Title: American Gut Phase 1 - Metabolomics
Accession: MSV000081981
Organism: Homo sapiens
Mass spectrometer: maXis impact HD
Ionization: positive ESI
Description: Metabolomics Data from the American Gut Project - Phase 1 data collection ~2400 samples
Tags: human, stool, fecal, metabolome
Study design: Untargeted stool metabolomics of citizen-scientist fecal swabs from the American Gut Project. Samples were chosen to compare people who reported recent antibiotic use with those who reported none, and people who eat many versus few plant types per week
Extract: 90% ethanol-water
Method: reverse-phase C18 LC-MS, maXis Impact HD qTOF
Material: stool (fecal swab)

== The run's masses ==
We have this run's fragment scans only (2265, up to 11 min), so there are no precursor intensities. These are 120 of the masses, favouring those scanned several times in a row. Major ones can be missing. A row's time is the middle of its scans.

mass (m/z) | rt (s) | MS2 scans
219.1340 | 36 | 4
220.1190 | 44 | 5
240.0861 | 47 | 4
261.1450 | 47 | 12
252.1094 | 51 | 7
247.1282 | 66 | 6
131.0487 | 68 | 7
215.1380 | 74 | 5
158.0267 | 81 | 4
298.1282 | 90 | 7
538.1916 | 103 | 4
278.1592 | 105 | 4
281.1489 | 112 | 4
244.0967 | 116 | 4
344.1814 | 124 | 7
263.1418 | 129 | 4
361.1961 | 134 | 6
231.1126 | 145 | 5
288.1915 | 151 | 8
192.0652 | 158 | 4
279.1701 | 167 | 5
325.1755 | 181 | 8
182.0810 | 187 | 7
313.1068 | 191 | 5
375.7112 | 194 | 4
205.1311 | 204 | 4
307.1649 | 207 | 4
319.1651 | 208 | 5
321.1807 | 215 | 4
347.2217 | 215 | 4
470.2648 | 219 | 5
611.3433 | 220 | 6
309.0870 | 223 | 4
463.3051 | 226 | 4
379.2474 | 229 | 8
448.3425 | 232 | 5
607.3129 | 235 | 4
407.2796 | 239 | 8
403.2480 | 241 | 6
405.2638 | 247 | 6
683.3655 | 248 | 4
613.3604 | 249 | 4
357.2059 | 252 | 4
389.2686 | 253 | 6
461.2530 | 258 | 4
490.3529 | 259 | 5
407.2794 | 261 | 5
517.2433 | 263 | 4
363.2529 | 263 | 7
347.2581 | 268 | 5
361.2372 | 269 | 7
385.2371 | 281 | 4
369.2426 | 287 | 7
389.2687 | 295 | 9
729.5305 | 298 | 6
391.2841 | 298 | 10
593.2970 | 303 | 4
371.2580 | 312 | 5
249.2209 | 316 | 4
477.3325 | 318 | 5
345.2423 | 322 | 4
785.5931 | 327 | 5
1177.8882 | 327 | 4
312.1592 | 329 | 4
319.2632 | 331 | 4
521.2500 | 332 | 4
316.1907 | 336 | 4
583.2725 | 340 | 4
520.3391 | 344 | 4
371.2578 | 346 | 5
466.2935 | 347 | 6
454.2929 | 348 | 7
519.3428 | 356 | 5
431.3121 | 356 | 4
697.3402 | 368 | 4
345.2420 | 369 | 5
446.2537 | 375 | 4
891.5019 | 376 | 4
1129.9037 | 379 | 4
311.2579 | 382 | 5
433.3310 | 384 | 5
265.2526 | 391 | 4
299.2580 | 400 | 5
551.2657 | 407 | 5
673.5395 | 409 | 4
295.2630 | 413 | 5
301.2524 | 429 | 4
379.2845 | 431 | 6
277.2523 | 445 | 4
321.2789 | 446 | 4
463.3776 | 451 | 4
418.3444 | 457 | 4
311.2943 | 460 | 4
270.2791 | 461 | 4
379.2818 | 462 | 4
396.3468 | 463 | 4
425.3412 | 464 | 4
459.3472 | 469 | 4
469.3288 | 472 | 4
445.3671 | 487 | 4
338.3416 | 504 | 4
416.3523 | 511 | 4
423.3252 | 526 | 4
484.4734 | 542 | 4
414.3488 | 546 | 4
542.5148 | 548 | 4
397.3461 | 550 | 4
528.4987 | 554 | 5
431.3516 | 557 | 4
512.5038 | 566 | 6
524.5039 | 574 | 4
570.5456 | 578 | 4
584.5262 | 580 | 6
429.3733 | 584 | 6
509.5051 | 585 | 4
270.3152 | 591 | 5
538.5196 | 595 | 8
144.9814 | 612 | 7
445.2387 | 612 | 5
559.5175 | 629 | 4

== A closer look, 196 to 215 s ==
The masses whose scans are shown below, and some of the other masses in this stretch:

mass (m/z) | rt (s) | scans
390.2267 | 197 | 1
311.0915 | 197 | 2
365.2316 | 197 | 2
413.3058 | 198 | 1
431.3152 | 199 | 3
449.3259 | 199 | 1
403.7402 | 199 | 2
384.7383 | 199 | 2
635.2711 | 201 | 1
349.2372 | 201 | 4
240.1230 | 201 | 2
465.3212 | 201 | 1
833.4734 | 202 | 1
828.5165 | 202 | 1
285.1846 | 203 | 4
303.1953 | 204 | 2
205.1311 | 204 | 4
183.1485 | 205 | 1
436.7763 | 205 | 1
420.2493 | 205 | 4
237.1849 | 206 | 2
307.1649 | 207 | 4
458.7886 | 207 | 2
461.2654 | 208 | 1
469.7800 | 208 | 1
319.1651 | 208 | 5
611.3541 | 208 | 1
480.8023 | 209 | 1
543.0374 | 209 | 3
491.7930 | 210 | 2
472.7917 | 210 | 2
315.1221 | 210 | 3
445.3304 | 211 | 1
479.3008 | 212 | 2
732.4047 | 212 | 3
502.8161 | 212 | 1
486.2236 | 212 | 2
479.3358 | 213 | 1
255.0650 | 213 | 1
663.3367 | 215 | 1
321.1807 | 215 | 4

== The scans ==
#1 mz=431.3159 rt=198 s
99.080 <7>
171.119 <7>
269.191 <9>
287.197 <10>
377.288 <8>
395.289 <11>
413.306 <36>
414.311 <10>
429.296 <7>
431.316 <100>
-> Tentative composition C27H43O4+.

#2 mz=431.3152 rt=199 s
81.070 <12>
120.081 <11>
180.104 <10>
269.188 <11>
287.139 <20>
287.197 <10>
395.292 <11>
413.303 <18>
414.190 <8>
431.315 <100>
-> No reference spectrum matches. No formula scored well. Losses from the precursor: H2O to 413.303. Fragments with one fitting formula: 120.081 C8H10N+, 81.070 C6H9+. Possible markers: 120.081 (phenylalanine immonium).

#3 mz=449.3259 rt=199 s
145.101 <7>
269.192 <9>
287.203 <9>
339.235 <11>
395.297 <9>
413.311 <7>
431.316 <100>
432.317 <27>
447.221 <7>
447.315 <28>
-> Ion C27H45O5+, likely [M+H]+ of C27H44O5; structure open. Likely class: Steroids and steroid derivatives.
Ranked candidates for C27H44O5 [M+H]+:
- Convallagenin A, CC1CCC2(OC1)OC1CC3C4CCC5(O)CC(O)CC(O)C5(C)C4CCC3(C)C1C2C 0.14
- CC1CCC2(OC1)OC1CC3C4CCC5CC(O)CCC5(C)C4C(O)C(O)C3(C)C1C2C 0.12
- CC1CCC2(OC1)OC1CC3C4CC(O)C5(O)CC(O)CCC5(C)C4CCC3(C)C1C2C 0.06
- none of these 0.68
Peak formulas, by exact mass:
- 431.316: C27H43O4+
- 145.101: C11H13+

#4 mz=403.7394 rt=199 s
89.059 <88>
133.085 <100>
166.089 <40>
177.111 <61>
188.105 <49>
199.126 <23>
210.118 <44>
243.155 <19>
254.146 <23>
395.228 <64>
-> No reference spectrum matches. No formula scored well. Fragments with one fitting formula: 89.059 C4H9O2+. Possible markers: 89.059 (polyethylene glycol unit).

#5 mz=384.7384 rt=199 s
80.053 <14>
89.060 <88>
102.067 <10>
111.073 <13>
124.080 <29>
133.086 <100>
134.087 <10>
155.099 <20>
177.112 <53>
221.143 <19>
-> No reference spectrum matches. No formula scored well. Fragments with one fitting formula: 133.086 C6H13O3+, 89.060 C4H9O2+. Possible markers: 133.086 (polyethylene glycol unit), 89.060 (polyethylene glycol unit).

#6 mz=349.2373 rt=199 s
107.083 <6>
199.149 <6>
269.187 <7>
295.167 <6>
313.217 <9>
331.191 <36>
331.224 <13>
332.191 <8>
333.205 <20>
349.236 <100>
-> Tentative composition C21H33O4+.

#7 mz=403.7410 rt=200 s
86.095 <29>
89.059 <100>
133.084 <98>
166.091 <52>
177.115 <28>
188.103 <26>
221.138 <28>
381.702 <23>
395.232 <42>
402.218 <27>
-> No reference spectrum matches. No formula scored well. Fragments with one fitting formula: 89.059 C4H9O2+. Possible markers: 89.059 (polyethylene glycol unit).

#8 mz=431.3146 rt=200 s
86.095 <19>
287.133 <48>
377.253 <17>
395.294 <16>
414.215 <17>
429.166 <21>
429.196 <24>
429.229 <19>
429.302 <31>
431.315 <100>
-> Comes out with scan 3, and the two masses fit one molecule, C27H44O5, as [M+H]+ there and [M+H-H2O]+ here. Without that clue: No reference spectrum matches. No formula scored well. Losses from the precursor: 2 H2O to 395.294.

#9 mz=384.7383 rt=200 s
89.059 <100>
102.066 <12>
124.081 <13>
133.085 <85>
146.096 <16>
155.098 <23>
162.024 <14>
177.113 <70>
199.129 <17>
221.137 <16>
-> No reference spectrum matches. No formula scored well. Fragments with one fitting formula: 146.096 C10H12N+, 102.066 C3H8N3O+, 89.059 C4H9O2+. Possible markers: 89.059 (polyethylene glycol unit).

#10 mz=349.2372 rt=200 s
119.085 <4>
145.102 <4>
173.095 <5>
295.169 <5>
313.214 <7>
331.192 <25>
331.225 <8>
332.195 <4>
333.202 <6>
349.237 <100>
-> Tentative composition C21H33O4+.

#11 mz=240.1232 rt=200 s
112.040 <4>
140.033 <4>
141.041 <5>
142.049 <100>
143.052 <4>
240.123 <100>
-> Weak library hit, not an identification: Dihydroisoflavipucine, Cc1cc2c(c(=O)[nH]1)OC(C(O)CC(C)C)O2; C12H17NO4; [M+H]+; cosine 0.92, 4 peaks. Ranked ion formulas (unconfirmed): C12H18NO4+, score 0.10. Fragments with one fitting formula: 142.049 C6H8NO3+.

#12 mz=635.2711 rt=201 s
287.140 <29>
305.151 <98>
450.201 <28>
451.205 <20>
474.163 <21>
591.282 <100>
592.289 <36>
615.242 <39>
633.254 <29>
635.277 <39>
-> Tentative composition C33H39N4O9+.
Peak formulas, by exact mass:
- 635.277: C33H39N4O9+ precursor
- 591.282: C32H39N4O7+
- 451.205: C22H31N2O8+
- 450.201: C25H28N3O5+
- 305.151: C19H19N3O+•
- 287.140: C19H17N3+•

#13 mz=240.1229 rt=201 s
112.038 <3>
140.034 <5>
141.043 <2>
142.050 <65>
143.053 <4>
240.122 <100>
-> Dihydroisoflavipucine, C12H17NO4, [M+H]+, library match (level 2). SMILES Cc1cc2c(c(=O)[nH]1)OC(C(O)CC(C)C)O2. Belongs to Pyridines and derivatives.
Peak formulas, by exact mass:
- 240.122: C12H18NO4+ precursor
- 142.050: C6H8NO3+
- 140.034: C6H6NO3+

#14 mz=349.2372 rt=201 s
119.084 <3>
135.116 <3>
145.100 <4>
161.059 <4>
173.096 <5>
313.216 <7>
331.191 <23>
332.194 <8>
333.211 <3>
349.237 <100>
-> The ion is C21H33O4+.

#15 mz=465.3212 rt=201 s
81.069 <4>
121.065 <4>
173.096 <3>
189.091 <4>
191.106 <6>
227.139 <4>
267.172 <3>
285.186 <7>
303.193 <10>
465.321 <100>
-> The ion is C27H45O6+.

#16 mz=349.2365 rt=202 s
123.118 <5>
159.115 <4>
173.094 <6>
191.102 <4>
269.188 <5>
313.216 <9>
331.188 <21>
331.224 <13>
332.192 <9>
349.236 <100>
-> Ion C21H33O4+, likely [M+H]+ of C21H32O4; structure open.

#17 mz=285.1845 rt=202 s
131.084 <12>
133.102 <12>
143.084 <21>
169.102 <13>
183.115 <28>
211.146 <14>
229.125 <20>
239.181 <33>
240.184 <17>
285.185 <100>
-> The ion is C19H25O2+. This scan alone may not settle the call.

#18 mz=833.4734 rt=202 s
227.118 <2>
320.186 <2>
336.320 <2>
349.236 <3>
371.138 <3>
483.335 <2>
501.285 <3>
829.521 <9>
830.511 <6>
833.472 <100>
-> Tentative composition C36H74NaO19+. Another ion of the same compound would help confirm this.

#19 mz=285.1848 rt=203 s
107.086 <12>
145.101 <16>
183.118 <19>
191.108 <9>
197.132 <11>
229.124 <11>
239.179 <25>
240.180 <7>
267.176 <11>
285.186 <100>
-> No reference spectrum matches. No formula scored well. Losses from the precursor: CH2O2 to 239.179. Fragments with one fitting formula: 145.101 C11H13+, 107.086 C8H11+.

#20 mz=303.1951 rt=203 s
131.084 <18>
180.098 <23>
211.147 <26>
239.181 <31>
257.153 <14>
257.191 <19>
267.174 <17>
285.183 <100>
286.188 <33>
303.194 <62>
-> The ion is C19H27O3+.
Peak formulas, by exact mass:
- 303.194: C19H27O3+ precursor
- 285.183: C19H25O2+
- 267.174: C19H23O+
- 257.191: C18H25O+
- 257.153: C17H21O2+
- 211.147: C16H19+

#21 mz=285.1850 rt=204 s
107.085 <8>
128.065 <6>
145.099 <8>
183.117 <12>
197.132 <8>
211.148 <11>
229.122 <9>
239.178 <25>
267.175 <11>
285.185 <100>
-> The ion is C19H25O2+.

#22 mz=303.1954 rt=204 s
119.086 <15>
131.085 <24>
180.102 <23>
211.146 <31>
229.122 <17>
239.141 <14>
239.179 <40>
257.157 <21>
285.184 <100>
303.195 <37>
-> The ion is C19H27O3+. This scan alone may not settle the call.
Ranked candidates for C19H26O3 [M+H]+:
- 7-Keto-dehydroepiandrosterone, CC12CCC3C(C(=O)C=C4CC(O)CCC43C)C1CCC2=O 0.23
- none of these 0.77
Peak formulas, by exact mass:
- 303.195: C19H27O3+ precursor
- 285.184: C19H25O2+
- 239.179: C18H23+
- 229.122: C15H17O2+
- 131.085: C10H11+
- 119.086: C9H11+

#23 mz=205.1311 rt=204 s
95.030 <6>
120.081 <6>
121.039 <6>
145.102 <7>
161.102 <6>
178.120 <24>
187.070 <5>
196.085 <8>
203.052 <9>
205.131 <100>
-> The ion is C10H18N2NaO+. This scan alone may not settle the call.

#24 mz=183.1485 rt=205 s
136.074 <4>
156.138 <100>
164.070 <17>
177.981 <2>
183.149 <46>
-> Ion C10H19N2O+, likely [M+H]+ of C10H18N2O; structure open. This scan alone may not settle the call.
Peak formulas, by exact mass:
- 183.149: C10H19N2O+ precursor
- 156.138: C9H18NO+

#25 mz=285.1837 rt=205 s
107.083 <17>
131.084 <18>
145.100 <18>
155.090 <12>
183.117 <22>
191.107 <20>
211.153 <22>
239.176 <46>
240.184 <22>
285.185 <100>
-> The ion is C19H25O2+. This scan alone may not settle the call.

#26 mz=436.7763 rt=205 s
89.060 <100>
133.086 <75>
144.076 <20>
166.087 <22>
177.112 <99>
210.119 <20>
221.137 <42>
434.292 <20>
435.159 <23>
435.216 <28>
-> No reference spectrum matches. No formula scored well. Fragments with one fitting formula: 144.076 C5H10N3O2+, 133.086 C6H13O3+, 89.060 C4H9O2+. Possible markers: 133.086 (polyethylene glycol unit), 89.060 (polyethylene glycol unit).

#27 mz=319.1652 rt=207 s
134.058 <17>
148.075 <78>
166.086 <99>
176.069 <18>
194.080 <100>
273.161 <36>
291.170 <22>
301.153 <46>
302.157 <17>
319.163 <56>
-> Ion C17H23N2O4+, likely [M+H]+ of C17H22N2O4; structure open.
Peak formulas, by exact mass:
- 319.163: C17H23N2O4+ precursor
- 301.153: C17H21N2O3+
- 291.170: C16H23N2O3+
- 194.080: C10H12NO3+
- 166.086: C9H12NO2+
- 148.075: C9H10NO+

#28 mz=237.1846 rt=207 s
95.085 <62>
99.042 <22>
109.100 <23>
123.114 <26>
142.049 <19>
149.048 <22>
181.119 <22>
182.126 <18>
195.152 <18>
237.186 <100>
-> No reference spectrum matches. No formula scored well. Fragments with one fitting formula: 109.100 C8H13+, 95.085 C7H11+.

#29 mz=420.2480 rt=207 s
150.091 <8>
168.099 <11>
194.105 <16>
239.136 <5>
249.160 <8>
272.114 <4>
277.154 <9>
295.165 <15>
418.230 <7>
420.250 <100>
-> Tentative composition C22H34N3O5+. This scan alone may not settle the call.
Peak formulas, by exact mass:
- 420.250: C22H34N3O5+ precursor
- 295.165: C15H23N2O4+
- 277.154: C15H21N2O3+
- 272.114: C15H16N2O3+•
- 249.160: C14H21N2O2+
- 194.105: C10H14N2O2+•
- 150.091: C9H12NO+

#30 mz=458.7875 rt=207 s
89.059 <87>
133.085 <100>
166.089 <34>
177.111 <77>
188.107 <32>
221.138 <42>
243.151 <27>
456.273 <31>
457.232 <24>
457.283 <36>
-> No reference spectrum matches. No formula scored well. Fragments with one fitting formula: 89.059 C4H9O2+. Possible markers: 89.059 (polyethylene glycol unit).

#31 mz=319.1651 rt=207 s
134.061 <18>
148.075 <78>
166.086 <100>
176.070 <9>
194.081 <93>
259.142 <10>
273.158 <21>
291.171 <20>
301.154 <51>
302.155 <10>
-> The ion is C17H23N2O4+.
Peak formulas, by exact mass:
- 301.154: C17H21N2O3+
- 273.158: C16H21N2O2+
- 259.142: C15H19N2O2+
- 194.081: C10H12NO3+
- 176.070: C10H10NO2+
- 166.086: C9H12NO2+
- 148.075: C9H10NO+

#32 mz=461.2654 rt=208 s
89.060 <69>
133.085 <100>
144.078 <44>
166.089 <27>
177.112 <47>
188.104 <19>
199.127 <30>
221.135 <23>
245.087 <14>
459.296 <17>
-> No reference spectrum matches. No formula scored well. Fragments with one fitting formula: 133.085 C6H13O3+, 89.060 C4H9O2+. Possible markers: 133.085 (polyethylene glycol unit), 89.060 (polyethylene glycol unit).

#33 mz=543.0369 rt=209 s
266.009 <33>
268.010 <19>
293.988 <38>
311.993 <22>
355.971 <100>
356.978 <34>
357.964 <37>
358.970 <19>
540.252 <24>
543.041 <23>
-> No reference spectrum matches. Ranked ion formulas (unconfirmed): C20H19N2O12S2+, score 0.11.

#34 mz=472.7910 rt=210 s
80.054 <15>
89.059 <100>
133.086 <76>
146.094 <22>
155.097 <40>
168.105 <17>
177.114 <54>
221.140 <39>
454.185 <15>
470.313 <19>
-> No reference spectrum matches. No formula scored well. Fragments with one fitting formula: 133.086 C6H13O3+, 89.059 C4H9O2+. Possible markers: 133.086 (polyethylene glycol unit), 89.059 (polyethylene glycol unit).

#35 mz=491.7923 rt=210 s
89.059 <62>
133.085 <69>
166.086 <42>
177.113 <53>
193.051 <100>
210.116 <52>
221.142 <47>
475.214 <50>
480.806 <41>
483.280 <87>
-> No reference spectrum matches. No formula scored well. Fragments with one fitting formula: 166.086 C9H12NO2+.

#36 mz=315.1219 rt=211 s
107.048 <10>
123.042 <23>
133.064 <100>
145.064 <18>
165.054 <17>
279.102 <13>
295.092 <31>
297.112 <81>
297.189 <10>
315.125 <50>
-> Ion C18H19O5+, likely [M+H]+ of C18H18O5; structure open.
Ranked candidates for C18H18O5 [M+H]+:
- 5-Hydroxyenterolactone, O=C1OCC(Cc2cccc(O)c2)C1Cc1cc(O)cc(O)c1 0.14
- 2-Hydroxyenterolactone, O=C1OCC(Cc2cccc(O)c2)C1Cc1cccc(O)c1O 0.13
- 6-Hydroxyenterolactone, O=C1OCC(Cc2cccc(O)c2)C1Cc1cc(O)ccc1O 0.12
- 4-Hydroxyenterolactone, O=C1OCC(Cc2cccc(O)c2)C1Cc1ccc(O)c(O)c1 0.10
- none of these 0.51
Peak formulas, by exact mass:
- 315.125: C18H19O5+ precursor
- 297.112: C18H17O4+
- 279.102: C18H15O3+
- 165.054: C9H9O3+
- 145.064: C10H9O+
- 133.064: C9H9O+

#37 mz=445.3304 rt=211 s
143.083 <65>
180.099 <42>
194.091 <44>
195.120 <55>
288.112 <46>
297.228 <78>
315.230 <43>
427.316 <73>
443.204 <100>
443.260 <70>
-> Tentative composition C28H45O4+. Much of the strong signal is not assigned to this ion.

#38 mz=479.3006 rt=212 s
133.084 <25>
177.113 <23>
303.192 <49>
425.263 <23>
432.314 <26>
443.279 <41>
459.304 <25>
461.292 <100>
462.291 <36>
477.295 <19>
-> Tentative composition C27H43O7+.

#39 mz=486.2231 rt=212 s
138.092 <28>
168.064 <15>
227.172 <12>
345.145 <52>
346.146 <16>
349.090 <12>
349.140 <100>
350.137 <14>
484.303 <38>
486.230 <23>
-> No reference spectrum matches. No formula scored well. Fragments with one fitting formula: 138.092 C8H12NO+.

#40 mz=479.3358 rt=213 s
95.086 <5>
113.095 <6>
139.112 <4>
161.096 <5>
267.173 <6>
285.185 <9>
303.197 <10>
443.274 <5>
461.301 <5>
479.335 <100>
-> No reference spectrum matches. No formula scored well.

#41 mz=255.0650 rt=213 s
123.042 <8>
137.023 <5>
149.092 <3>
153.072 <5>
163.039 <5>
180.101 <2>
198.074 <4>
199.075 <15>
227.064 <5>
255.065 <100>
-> Ion C15H11O4+, likely [M+H]+ of C15H10O4; structure open.

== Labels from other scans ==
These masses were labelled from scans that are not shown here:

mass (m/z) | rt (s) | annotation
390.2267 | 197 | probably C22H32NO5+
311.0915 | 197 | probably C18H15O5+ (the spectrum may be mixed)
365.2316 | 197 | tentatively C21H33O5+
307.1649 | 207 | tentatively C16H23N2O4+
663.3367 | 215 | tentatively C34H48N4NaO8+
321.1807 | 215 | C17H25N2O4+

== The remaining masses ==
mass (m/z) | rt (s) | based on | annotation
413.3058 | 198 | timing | probably [M+H-2H2O]+ of the molecule that gives 449.3259 (C27H44O5)
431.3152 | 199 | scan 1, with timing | probably [M+H-H2O]+ of the molecule that gives 449.3259 (C27H44O5)
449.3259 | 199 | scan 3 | probably C27H44O5 [M+H]+
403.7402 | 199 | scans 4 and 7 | not assigned
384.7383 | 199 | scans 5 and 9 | not assigned
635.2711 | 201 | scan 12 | tentatively C33H39N4O9+
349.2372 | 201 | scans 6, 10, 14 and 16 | probably C21H32O4 [M+H]+
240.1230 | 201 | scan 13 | putatively Dihydroisoflavipucine, C12H17NO4 [M+H]+
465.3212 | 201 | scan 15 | probably C27H45O6+
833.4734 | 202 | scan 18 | tentatively C36H74NaO19+
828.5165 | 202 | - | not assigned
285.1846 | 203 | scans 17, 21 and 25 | probably C19H25O2+
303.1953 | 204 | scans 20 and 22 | C19H27O3+
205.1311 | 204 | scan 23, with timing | probably [M+Na]+ of the molecule that gives 183.1485 (C10H18N2O)
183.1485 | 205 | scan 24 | probably C10H18N2O [M+H]+
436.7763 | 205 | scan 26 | not assigned
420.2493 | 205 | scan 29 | tentatively C22H34N3O5+
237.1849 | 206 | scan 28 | not assigned
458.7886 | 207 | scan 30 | not assigned
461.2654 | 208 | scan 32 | not assigned
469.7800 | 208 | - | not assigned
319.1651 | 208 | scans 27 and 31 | probably C17H22N2O4 [M+H]+
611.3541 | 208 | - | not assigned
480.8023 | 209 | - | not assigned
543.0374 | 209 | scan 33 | not assigned
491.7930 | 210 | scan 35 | not assigned
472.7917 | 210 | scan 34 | not assigned
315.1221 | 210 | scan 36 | probably C18H18O5 [M+H]+
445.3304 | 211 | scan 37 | tentatively C28H45O4+ (the spectrum may be mixed)
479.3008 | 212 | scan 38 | tentatively C27H43O7+
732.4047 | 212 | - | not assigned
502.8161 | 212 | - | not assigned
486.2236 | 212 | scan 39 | not assigned
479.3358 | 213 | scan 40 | not assigned
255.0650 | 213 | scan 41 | probably C15H10O4 [M+H]+

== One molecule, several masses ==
- At 199 s, 3 masses probably come from one molecule, C27H44O5: 449.3259 [M+H]+, 431.3152 [M+H-H2O]+ and 413.3058 [M+H-2H2O]+.
- At 205 s, 2 masses probably come from one molecule, C10H18N2O: 183.1485 [M+H]+ and 205.1311 [M+Na]+.